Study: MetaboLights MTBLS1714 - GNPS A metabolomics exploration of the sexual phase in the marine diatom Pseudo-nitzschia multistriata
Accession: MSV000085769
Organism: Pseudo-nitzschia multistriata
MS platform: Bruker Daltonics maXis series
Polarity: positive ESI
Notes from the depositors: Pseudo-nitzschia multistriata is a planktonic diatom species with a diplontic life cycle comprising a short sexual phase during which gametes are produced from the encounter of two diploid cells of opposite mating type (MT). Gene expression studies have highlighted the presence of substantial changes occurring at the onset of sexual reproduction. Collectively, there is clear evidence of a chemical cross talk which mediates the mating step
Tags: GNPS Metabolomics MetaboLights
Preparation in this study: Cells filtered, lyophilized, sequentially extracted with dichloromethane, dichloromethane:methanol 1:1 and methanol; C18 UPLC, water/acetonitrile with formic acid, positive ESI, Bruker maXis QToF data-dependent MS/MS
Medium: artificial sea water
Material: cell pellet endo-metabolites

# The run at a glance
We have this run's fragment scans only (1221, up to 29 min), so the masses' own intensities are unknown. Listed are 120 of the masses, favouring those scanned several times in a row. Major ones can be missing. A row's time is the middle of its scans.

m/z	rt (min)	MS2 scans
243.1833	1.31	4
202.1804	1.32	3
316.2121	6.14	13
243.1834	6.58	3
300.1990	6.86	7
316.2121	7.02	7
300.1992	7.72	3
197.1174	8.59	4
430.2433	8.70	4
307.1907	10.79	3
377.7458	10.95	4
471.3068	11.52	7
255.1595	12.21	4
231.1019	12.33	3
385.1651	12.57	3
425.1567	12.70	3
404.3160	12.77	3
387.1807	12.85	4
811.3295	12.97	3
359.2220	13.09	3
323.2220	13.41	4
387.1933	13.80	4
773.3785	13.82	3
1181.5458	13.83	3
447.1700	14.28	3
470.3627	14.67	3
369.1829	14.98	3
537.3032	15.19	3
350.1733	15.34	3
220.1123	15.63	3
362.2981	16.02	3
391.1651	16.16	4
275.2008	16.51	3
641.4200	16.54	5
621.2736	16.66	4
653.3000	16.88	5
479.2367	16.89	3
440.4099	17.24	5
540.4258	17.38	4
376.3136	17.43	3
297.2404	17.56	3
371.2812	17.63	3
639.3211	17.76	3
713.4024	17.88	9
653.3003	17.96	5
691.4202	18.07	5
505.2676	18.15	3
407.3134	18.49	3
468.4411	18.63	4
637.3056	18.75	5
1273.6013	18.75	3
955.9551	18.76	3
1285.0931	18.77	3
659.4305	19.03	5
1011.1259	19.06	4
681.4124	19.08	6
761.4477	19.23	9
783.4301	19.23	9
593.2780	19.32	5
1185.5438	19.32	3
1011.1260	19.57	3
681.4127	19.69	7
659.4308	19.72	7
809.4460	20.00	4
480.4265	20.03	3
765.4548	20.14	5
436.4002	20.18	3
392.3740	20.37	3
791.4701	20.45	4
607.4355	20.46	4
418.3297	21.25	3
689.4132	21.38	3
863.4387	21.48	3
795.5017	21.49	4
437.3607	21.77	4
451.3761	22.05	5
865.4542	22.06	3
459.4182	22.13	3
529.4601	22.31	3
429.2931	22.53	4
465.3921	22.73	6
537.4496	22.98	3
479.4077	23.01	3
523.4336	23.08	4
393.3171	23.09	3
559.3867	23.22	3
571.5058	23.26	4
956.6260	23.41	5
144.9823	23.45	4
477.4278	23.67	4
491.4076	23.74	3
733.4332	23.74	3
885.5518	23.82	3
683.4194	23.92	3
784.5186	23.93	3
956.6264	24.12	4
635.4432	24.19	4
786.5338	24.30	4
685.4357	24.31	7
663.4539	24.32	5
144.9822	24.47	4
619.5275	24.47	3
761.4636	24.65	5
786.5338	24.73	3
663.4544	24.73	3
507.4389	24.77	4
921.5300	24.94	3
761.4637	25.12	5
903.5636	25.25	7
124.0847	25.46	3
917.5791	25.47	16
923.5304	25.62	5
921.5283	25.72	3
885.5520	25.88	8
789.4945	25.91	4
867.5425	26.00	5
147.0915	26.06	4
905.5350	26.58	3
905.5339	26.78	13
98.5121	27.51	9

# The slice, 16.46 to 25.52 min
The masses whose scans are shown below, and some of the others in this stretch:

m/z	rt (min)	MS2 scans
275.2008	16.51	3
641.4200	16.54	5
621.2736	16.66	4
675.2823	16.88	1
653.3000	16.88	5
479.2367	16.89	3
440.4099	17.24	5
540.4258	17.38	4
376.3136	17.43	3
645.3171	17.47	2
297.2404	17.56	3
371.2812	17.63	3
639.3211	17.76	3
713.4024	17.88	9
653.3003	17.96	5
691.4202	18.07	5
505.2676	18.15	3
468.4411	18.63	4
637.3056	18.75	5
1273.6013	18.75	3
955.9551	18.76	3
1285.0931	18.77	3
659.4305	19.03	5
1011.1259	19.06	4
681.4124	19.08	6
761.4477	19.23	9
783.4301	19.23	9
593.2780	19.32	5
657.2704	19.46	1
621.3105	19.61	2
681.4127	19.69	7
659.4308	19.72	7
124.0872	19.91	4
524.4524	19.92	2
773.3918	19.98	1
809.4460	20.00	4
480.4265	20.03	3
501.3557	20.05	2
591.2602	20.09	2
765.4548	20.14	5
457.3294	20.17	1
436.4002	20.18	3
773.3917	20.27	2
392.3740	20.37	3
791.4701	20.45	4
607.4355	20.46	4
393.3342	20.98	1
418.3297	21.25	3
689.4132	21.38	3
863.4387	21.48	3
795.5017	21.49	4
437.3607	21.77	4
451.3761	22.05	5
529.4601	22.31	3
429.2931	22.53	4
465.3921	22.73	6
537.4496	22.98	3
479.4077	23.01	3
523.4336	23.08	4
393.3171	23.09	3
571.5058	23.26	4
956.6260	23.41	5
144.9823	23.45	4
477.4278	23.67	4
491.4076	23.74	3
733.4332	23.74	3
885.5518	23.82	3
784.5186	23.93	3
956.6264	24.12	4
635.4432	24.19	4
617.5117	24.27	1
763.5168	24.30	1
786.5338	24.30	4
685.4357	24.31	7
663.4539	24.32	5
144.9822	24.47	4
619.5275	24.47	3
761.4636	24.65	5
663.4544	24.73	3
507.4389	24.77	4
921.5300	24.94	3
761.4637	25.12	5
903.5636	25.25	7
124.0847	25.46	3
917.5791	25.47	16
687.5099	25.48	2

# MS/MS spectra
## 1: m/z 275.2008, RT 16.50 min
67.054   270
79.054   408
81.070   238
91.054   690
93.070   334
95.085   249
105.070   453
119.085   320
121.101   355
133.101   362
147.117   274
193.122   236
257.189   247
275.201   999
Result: Ion formula C18H27O2+; adduct and structure open.
Peak formulas, by exact mass:
  67.054 C5H7+
  79.054 C6H7+ loss of C12H20O2
  81.070 C6H9+ loss of C12H18O2
  91.054 C7H7+ loss of C11H20O2
  93.070 C7H9+ loss of C11H18O2
  95.085 C7H11+ loss of C11H16O2
  105.070 C8H9+ loss of C10H18O2
  119.085 C9H11+ loss of C9H16O2
  121.101 C9H13+ loss of C9H14O2
  133.101 C10H13+ loss of C8H14O2
  147.117 C11H15+ loss of C7H12O2
  193.122 C12H17O2+ loss of C6H10
  257.189 C18H25O+ loss of H2O
  275.201 precursor

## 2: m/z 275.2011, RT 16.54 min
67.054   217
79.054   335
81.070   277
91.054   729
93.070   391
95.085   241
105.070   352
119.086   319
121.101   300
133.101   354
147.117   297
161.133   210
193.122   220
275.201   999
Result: Ion formula C18H27O2+; adduct and structure open.
Peak formulas, by exact mass:
  67.054 C5H7+
  79.054 C6H7+ loss of C12H20O2
  81.070 C6H9+ loss of C12H18O2
  91.054 C7H7+ loss of C11H20O2
  93.070 C7H9+ loss of C11H18O2
  95.085 C7H11+ loss of C11H16O2
  105.070 C8H9+ loss of C10H18O2
  119.086 C9H11+ loss of C9H16O2
  121.101 C9H13+ loss of C9H14O2
  133.101 C10H13+ loss of C8H14O2
  147.117 C11H15+ loss of C7H12O2
  161.133 C12H17+ loss of C6H10O2
  193.122 C12H17O2+ loss of C6H10
  275.201 precursor

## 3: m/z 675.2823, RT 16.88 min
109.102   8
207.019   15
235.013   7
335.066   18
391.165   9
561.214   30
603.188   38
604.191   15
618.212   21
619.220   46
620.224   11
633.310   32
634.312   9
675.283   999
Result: Mass differences fit C4H8 to 619.220. Fragments with one fitting formula: 109.102 C8H13+. No formula scored well. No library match.

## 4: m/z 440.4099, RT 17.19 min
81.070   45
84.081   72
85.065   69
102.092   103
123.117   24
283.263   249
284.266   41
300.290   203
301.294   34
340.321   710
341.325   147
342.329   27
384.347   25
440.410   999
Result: Likely formula C27H53NO3 ([M+H]+, ion C27H54NO3+).
Possible structures for C27H53NO3 [M+H]+ (probability):
  CCCCCCCCCCCCCCCC(=O)OCCN1C(C)(C)CC(O)CC1(C)C (in silico), p=20%
  other, p=80%
Peak formulas, by exact mass:
  81.070 C6H9+
  84.081 C5H10N+
  85.065 C5H9O+
  102.092 C5H12NO+
  283.263 C18H35O2+ loss of C9H19NO
  300.290 C18H38NO2+ loss of C9H16O
  340.321 C21H42NO2+ loss of C6H12O
  440.410 precursor

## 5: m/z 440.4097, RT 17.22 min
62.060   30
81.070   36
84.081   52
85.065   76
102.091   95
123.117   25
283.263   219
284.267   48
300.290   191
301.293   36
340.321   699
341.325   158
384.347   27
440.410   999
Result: Likely formula C27H53NO3 ([M+H]+, ion C27H54NO3+).
Possible structures for C27H53NO3 [M+H]+ (probability):
  CCCCCCCCCCCCCCCC(=O)OCCN1C(C)(C)CC(O)CC1(C)C (in silico), p=20%
  other, p=80%
Peak formulas, by exact mass:
  62.060 C2H8NO+
  81.070 C6H9+
  84.081 C5H10N+
  85.065 C5H9O+
  102.091 C5H12NO+
  283.263 C18H35O2+ loss of C9H19NO
  300.290 C18H38NO2+ loss of C9H16O
  340.321 C21H42NO2+ loss of C6H12O
  440.410 precursor

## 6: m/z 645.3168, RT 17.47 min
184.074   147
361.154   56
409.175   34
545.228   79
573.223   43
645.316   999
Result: Ranked ion formulas (unconfirmed): C37H45N2O8+, score 0.10. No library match.

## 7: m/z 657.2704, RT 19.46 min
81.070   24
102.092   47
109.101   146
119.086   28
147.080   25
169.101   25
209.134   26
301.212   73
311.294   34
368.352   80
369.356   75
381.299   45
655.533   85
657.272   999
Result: Fragments with one fitting formula: 169.101 C13H13+, 119.086 C9H11+, 109.101 C8H13+, 102.092 C5H12NO+, 81.070 C6H9+. No formula scored well. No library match.

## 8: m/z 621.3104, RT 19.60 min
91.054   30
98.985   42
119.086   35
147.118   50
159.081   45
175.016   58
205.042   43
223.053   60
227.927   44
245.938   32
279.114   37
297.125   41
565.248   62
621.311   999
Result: Tentatively CC(C)(C)c1ccc(OP2OCC3(CO2)COP(=O)(Oc2ccc(C(C)(C)C)cc2C(C)(C)C)OC3)c(C(C)(C)C)c1 or a related isomer (C33H50O7P2, [M+H]+).
Possible structures for C33H50O7P2 [M+H]+ (probability):
  CC(C)(C)c1ccc(OP2OCC3(CO2)COP(=O)(Oc2ccc(C(C)(C)C)cc2C(C)(C)C)OC3)c(C(C)(C)C)c1, p=20%
  CC(C)(C)c1ccc(OP2(=O)OCC3(CO2)COP(=O)(c2ccc(C(C)(C)C)cc2C(C)(C)C)OC3)c(C(C)(C)C)c1 (in silico), p=8%
  other, p=72%
Peak formulas, by exact mass:
  91.054 C7H7+
  98.985 H4O4P+
  119.086 C9H11+
  147.118 C11H15+
  159.081 C11H11O+
  175.016 C6H8O4P+
  223.053 C11H12O3P+
  279.114 C15H20O3P+
  297.125 C15H22O4P+
  565.248 C29H43O7P2+ loss of C4H8
  621.311 precursor

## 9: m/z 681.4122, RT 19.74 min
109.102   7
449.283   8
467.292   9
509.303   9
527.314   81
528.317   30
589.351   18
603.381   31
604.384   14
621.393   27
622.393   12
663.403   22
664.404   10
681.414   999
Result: Likely Fucoxanthin, CC(=O)OC1CC(C)(C)C(=C=CC(C)=CC=CC(C)=CC=CC=C(C)C=CC=C(C)C(=O)CC23OC2(C)CC(O)CC3(C)C)C(C)(O)C1 (C42H58O6, [M+Na]+).
Possible structures for C42H58O6 [M+Na]+ (probability):
  Fucoxanthin, CC(=O)OC1CC(C)(C)C(=C=CC(C)=CC=CC(C)=CC=CC=C(C)C=CC=C(C)C(=O)CC23OC2(C)CC(O)CC3(C)C)C(C)(O)C1, p=81%
  CC(=O)OC1CC(C)(C)C2(C=CC(C)=CC=CC(C)=CC=CC=C(C)C=CC=C(C)C(=O)CC34OC3(C)CC(O)CC4(C)C)OC2(C)C1, p=3%
  other, p=16%
Peak formulas, by exact mass:
  109.102 C8H13+
  467.292 C31H40NaO2+
  509.303 C33H42NaO3+ loss of C9H16O3
  621.393 C40H54NaO4+ loss of C2H4O2
  663.403 C42H56NaO5+ loss of H2O
  681.414 precursor

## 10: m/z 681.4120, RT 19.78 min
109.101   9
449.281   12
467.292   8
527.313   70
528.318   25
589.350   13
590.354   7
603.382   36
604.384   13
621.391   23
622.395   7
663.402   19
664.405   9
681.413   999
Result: Likely Fucoxanthin, CC(=O)OC1CC(C)(C)C(=C=CC(C)=CC=CC(C)=CC=CC=C(C)C=CC=C(C)C(=O)CC23OC2(C)CC(O)CC3(C)C)C(C)(O)C1 (C42H58O6, [M+Na]+).
Possible structures for C42H58O6 [M+Na]+ (probability):
  Fucoxanthin, CC(=O)OC1CC(C)(C)C(=C=CC(C)=CC=CC(C)=CC=CC=C(C)C=CC=C(C)C(=O)CC23OC2(C)CC(O)CC3(C)C)C(C)(O)C1, p=81%
  CC(=O)OC1CC(C)(C)C2(C=CC(C)=CC=CC(C)=CC=CC=C(C)C=CC=C(C)C(=O)CC34OC3(C)CC(O)CC4(C)C)OC2(C)C1, p=3%
  other, p=16%
Peak formulas, by exact mass:
  109.101 C8H13+
  449.281 C31H38NaO+
  467.292 C31H40NaO2+
  527.313 C33H44NaO4+ loss of C9H14O2
  589.350 C35H50NaO6+ loss of C7H8
  621.391 C40H54NaO4+ loss of C2H4O2
  663.402 C42H56NaO5+ loss of H2O
  681.413 precursor

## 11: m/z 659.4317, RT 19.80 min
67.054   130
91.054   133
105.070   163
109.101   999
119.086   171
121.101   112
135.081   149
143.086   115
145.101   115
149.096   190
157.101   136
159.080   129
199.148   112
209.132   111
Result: Elutes with scan 9, and the two masses fit one molecule, C42H58O6, as [M+Na]+ there and [M+H]+ here. [M+H]+ of Fucoxanthin (C42H58O6); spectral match. CC(=O)OC1CC(C)(C)C(=C=CC(C)=CC=CC(C)=CC=CC=C(C)C=CC=C(C)C(=O)CC23OC2(C)CC(O)CC3(C)C)C(C)(O)C1 Isomers are not excluded.
Peak formulas, by exact mass:
  67.054 C5H7+
  91.054 C7H7+
  105.070 C8H9+
  109.101 C8H13+
  119.086 C9H11+
  121.101 C9H13+
  135.081 C9H11O+
  143.086 C11H11+
  145.101 C11H13+
  149.096 C10H13O+
  157.101 C12H13+
  159.080 C11H11O+
  199.148 C15H19+
  209.132 C16H17+

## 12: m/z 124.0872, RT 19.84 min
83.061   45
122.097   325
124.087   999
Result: Best ion formula, uncertain: C6H10N3+.

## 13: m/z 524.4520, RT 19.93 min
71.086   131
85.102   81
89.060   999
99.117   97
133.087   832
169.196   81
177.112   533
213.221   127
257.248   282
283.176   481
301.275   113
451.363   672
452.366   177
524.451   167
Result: Likely formula C28H58O7 ([M+NH4]+, ion C28H62NO7+).
Possible structures for C28H58O7 [M+NH4]+ (probability):
  CCCCCCCCCCCCOCCOCCOCCOCCOCCOCCOC(C)(C)C (in silico), p=12%
  other, p=88%
Peak formulas, by exact mass:
  71.086 C5H11+
  85.102 C6H13+
  99.117 C7H15+
  169.196 C12H25+
  213.221 C14H29O+
  257.248 C16H33O2+
  283.176 C12H27O7+
  451.363 C24H51O7+ loss of C4H11N
  524.451 precursor

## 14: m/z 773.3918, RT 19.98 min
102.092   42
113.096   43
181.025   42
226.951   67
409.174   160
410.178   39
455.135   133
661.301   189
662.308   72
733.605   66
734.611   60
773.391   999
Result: Fragments with one fitting formula: 113.096 C7H13O+, 102.092 C5H12NO+. No formula scored well. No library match.

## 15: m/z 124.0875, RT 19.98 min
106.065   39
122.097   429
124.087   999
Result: Best ion formula, uncertain: C6H10N3+. This scan alone may not settle the call.

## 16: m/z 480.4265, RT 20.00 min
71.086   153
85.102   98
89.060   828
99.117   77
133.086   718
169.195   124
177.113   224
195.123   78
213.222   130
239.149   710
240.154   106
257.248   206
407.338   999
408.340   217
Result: Tentatively CCCCCCCCCCCCOCCOCCOCCOCCOCCOCCCC or a related isomer (C26H54O6, [M+NH4]+).
Peak formulas, by exact mass:
  71.086 C5H11+
  85.102 C6H13+
  99.117 C7H15+
  169.195 C12H25+
  195.123 C8H19O5+
  213.222 C14H29O+
  239.149 C10H23O6+
  257.248 C16H33O2+
  407.338 C22H47O6+ loss of C4H11N

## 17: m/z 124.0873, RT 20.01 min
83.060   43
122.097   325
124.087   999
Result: Best ion formula, uncertain: C6H10N3+.

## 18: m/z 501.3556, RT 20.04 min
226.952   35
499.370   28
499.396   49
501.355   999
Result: Elutes with scan 16, and the two masses fit one molecule, C26H54O6, as [M+NH4]+ there and [M+K]+ here. That would make the ion C26H54KO6+.

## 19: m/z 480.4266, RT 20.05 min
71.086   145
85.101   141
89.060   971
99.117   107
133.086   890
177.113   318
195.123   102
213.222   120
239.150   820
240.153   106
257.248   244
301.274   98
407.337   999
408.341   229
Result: Tentatively CCCCCCCCCCCCOCCOCCOCCOCCOCCOCCCC or a related isomer (C26H54O6, [M+NH4]+).
Peak formulas, by exact mass:
  71.086 C5H11+
  85.101 C6H13+
  99.117 C7H15+
  195.123 C8H19O5+
  213.222 C14H29O+
  239.150 C10H23O6+
  257.248 C16H33O2+
  407.337 C22H47O6+ loss of C4H11N

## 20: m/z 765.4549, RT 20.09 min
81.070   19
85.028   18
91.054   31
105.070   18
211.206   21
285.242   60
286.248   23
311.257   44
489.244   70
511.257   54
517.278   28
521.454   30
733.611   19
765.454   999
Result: Fragments with one fitting formula: 105.070 C8H9+, 91.054 C7H7+, 85.028 C4H5O2+, 81.070 C6H9+. Commonly read as 91.054 (benzyl or tropylium), though other structures fit. No formula scored well. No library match.

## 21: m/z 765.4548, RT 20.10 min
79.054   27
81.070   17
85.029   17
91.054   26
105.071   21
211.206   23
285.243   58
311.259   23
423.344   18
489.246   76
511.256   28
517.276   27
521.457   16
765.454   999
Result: Fragments with one fitting formula: 105.071 C8H9+, 91.054 C7H7+, 85.029 C4H5O2+, 81.070 C6H9+, 79.054 C6H7+. Commonly read as 91.054 (benzyl or tropylium), though other structures fit. No formula scored well. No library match.

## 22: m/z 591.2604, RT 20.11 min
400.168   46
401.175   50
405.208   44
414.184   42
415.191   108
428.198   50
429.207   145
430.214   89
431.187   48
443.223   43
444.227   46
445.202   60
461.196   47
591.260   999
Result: Likely formula C35H34N4O5 ([M+H]+, ion C35H35N4O5+).
Possible structures for C35H34N4O5 [M+H]+ (probability):
  C=CC1=C(C)c2cc3[nH]c(cc4nc(cc5[nH]c(cc1n2)c(C)c5C(=O)CC(=O)OC)C(CCC(=O)O)=C4C)c(C)c3C=C, p=40%
  C=Cc1c(C)c2cc3nc(c4c5nc(cc6[nH]c(cc1[nH]2)c(C)c6CC)C(C)=C5C(=O)OC(=O)C4)C1(CC1CC(=O)O)C3C, p=6%
  other, p=54%
Peak formulas, by exact mass:
  428.198 C26H26N3O3+ loss of C9H9NO2
  429.207 C29H25N4+ loss of C6H10O5
  430.214 C26H28N3O3+ loss of C9H7NO2
  444.227 C27H30N3O3+ loss of C8H5NO2
  591.260 precursor

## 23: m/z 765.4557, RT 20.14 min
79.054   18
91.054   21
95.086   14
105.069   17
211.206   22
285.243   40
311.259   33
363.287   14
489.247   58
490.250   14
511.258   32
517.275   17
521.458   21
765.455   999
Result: Fragments with one fitting formula: 95.086 C7H11+, 91.054 C7H7+, 79.054 C6H7+. Commonly read as 91.054 (benzyl or tropylium), though other structures fit. No formula scored well. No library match.

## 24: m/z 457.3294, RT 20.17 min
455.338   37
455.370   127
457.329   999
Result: Ion formula C24H50KO5+; adduct and structure open. Another ion of the same compound would help confirm this.

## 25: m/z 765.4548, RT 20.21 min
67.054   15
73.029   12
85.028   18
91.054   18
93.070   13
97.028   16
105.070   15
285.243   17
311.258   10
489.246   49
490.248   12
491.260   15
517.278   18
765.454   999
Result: Fragments with one fitting formula: 105.070 C8H9+, 93.070 C7H9+, 91.054 C7H7+, 85.028 C4H5O2+, 73.029 C3H5O2+, 67.054 C5H7+. Commonly read as 91.054 (benzyl or tropylium), though other structures fit. No formula scored well. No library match.

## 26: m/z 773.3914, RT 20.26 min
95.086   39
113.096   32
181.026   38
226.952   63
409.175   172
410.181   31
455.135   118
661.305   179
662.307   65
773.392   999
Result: Fragments with one fitting formula: 113.096 C7H13O+, 95.086 C7H11+. No formula scored well. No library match.

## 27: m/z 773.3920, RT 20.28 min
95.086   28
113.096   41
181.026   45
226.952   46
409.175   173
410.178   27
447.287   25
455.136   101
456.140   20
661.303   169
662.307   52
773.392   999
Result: Fragments with one fitting formula: 113.096 C7H13O+, 95.086 C7H11+. No formula scored well. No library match.

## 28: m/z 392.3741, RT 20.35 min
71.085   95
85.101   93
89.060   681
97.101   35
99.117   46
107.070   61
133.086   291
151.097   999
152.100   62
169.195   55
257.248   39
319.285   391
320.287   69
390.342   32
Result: Tentatively 1-[2-[2-(2-hexoxyethoxy)ethoxy]ethoxy]decane, CCCCCCCCCCOCCOCCOCCOCCCCCC or a related isomer (C22H46O4, [M+NH4]+).
Peak formulas, by exact mass:
  71.085 C5H11+
  85.101 C6H13+
  99.117 C7H15+
  107.070 C4H11O3+
  151.097 C6H15O4+
  169.195 C12H25+
  319.285 C18H39O4+ loss of C4H11N

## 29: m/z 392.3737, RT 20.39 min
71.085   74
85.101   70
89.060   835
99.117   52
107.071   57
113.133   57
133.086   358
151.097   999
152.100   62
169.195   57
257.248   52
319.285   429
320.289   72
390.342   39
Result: Tentatively 1-[2-[2-(2-hexoxyethoxy)ethoxy]ethoxy]decane, CCCCCCCCCCOCCOCCOCCOCCCCCC or a related isomer (C22H46O4, [M+NH4]+).
Peak formulas, by exact mass:
  71.085 C5H11+
  85.101 C6H13+
  99.117 C7H15+
  107.071 C4H11O3+
  113.133 C8H17+
  151.097 C6H15O4+
  169.195 C12H25+
  319.285 C18H39O4+ loss of C4H11N

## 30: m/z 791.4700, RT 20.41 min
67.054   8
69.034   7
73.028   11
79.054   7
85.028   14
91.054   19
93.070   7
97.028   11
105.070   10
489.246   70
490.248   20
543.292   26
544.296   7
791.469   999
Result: Fragments with one fitting formula: 105.070 C8H9+, 93.070 C7H9+, 91.054 C7H7+, 85.028 C4H5O2+, 79.054 C6H7+, 73.028 C3H5O2+, 69.034 C4H5O+, 67.054 C5H7+. Commonly read as 91.054 (benzyl or tropylium), though other structures fit. No formula scored well. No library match.

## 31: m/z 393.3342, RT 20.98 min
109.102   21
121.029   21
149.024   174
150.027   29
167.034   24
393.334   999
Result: Best ion formula, uncertain: C23H46NaO3+. This scan alone may not settle the call.

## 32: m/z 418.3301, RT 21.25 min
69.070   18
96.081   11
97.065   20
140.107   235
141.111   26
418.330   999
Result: Fragments with one fitting formula: 140.107 C8H14NO+, 97.065 C6H9O+, 69.070 C5H9+. Ranked ion formulas (unconfirmed): C26H44NO3+, score 0.28. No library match.

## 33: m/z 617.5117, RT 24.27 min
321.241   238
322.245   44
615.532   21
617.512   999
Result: Likely formula C37H70O5 ([M+Na]+, ion C37H70NaO5+). This scan alone may not settle the call.
Peak formulas, by exact mass:
  321.241 C18H34NaO3+
  617.512 precursor

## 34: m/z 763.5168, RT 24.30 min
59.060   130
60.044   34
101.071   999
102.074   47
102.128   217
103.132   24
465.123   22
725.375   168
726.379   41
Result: Fragments with one fitting formula: 102.128 C6H16N+, 101.071 C4H9N2O+, 59.060 C2H7N2+. No formula scored well. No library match.

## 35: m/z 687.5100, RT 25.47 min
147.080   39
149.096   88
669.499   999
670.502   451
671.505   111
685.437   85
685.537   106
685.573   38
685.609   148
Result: Mass differences fit H2O to 669.499. Ranked ion formulas (unconfirmed): C37H72N2O7P+, score 0.15. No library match.

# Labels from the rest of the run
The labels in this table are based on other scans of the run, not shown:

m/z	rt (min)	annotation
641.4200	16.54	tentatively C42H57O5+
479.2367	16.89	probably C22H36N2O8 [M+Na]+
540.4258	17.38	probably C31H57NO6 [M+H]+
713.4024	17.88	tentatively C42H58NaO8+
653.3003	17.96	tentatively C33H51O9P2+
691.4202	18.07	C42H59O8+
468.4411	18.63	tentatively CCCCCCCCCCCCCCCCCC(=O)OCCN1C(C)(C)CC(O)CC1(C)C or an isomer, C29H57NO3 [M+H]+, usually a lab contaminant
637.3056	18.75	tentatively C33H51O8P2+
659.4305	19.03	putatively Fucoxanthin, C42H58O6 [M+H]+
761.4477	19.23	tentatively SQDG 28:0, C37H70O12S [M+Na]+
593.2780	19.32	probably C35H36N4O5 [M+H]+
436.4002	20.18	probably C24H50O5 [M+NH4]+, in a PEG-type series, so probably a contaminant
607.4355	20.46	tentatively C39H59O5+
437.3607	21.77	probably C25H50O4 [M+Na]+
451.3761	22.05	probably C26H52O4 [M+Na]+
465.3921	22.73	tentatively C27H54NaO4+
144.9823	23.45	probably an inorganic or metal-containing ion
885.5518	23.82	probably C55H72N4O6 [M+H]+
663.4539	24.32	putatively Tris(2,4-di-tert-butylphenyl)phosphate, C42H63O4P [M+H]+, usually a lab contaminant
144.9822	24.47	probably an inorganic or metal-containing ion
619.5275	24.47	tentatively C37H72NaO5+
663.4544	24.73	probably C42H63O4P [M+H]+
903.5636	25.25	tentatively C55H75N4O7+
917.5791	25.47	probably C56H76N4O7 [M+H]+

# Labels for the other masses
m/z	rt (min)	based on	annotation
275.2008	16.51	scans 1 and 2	C18H27O2+
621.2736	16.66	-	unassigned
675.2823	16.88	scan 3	unassigned
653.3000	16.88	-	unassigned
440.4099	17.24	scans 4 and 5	probably C27H53NO3 [M+H]+
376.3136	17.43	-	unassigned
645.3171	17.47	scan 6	unassigned
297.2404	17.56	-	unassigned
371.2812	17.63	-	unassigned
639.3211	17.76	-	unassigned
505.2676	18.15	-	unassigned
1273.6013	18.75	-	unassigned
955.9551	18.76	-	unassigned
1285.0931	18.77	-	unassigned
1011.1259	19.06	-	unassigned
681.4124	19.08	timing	probably [M+Na]+ of the molecule that gives 659.4305 (putatively Fucoxanthin)
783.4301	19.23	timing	probably [M+2Na-H]+ of the molecule that gives 761.4477 (tentatively SQDG 28:0)
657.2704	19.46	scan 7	unassigned
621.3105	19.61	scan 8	tentatively CC(C)(C)c1ccc(OP2OCC3(CO2)COP(=O)(Oc2ccc(C(C)(C)C)cc2C(C)(C)C)OC3)c(C(C)(C)C)c1 or an isomer, C33H50O7P2 [M+H]+, usually a lab contaminant
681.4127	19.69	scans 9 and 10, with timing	probably [M+Na]+ of the molecule that gives 659.4308 (putatively Fucoxanthin)
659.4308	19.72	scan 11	putatively Fucoxanthin, C42H58O6 [M+H]+
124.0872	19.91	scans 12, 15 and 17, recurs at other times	tentatively C6H10N3+ (perhaps background, or a peak's tail)
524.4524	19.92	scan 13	probably C28H58O7 [M+NH4]+, in a PEG-type series, so probably a contaminant
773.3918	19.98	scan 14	unassigned
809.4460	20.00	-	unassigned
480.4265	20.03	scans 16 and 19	tentatively CCCCCCCCCCCCOCCOCCOCCOCCOCCOCCCC or an isomer, C26H54O6 [M+NH4]+, usually a lab contaminant
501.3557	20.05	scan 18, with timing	probably [M+K]+ of the molecule that gives 480.4265 (tentatively CCCCCCCCCCCCOCCOCCOCCOCCOCCOCCCC or an isomer), usually a lab contaminant
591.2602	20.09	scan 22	probably C35H34N4O5 [M+H]+
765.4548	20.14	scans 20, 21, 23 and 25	unassigned
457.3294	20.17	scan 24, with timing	probably [M+K]+ of the molecule that gives 436.4002 (C24H50O5), in a PEG-type series, so probably a contaminant
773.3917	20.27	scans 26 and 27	unassigned
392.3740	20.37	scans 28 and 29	tentatively 1-[2-[2-(2-hexoxyethoxy)ethoxy]ethoxy]decane or an isomer, C22H46O4 [M+NH4]+, usually a lab contaminant
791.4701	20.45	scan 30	unassigned
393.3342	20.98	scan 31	tentatively C23H46NaO3+
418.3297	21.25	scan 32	unassigned
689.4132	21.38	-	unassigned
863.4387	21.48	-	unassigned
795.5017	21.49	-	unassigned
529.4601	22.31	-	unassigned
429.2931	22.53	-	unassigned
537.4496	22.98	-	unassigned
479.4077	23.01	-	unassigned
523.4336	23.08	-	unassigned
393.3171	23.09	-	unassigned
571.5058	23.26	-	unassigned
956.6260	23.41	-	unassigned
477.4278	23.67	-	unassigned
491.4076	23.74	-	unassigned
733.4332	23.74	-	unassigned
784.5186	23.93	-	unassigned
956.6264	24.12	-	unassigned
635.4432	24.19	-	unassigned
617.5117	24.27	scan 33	probably C37H70O5 [M+Na]+
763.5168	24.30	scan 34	unassigned
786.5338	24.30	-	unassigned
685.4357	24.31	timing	probably [M+Na]+ of the molecule that gives 663.4539 (putatively Tris(2,4-di-tert-butylphenyl)phosphate), usually a lab contaminant
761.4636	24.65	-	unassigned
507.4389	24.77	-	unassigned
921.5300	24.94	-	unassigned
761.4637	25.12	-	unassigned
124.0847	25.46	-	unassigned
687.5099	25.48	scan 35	unassigned

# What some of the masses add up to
- At 19.03 min, 2 masses probably come from one molecule, putatively Fucoxanthin (C42H58O6): 659.4305 [M+H]+ and 681.4124 [M+Na]+.
- At 19.23 min, 2 masses probably come from one molecule, tentatively SQDG 28:0 (C37H70O12S): 761.4477 [M+Na]+ and 783.4301 [M+2Na-H]+.
- At 19.72 min, 2 masses probably come from one molecule, putatively Fucoxanthin (C42H58O6): 659.4308 [M+H]+ and 681.4127 [M+Na]+.
- At 20.03 min, 2 masses probably come from one molecule, tentatively CCCCCCCCCCCCOCCOCCOCCOCCOCCOCCCC or an isomer (C26H54O6), usually a lab contaminant: 480.4265 [M+NH4]+ and 501.3557 [M+K]+.
- At 20.18 min, 2 masses probably come from one molecule, C24H50O5, in a PEG-type series, so probably a contaminant: 436.4002 [M+NH4]+ and 457.3294 [M+K]+.
- At 24.32 min, 2 masses probably come from one molecule, putatively Tris(2,4-di-tert-butylphenyl)phosphate (C42H63O4P), usually a lab contaminant: 663.4539 [M+H]+ and 685.4357 [M+Na]+.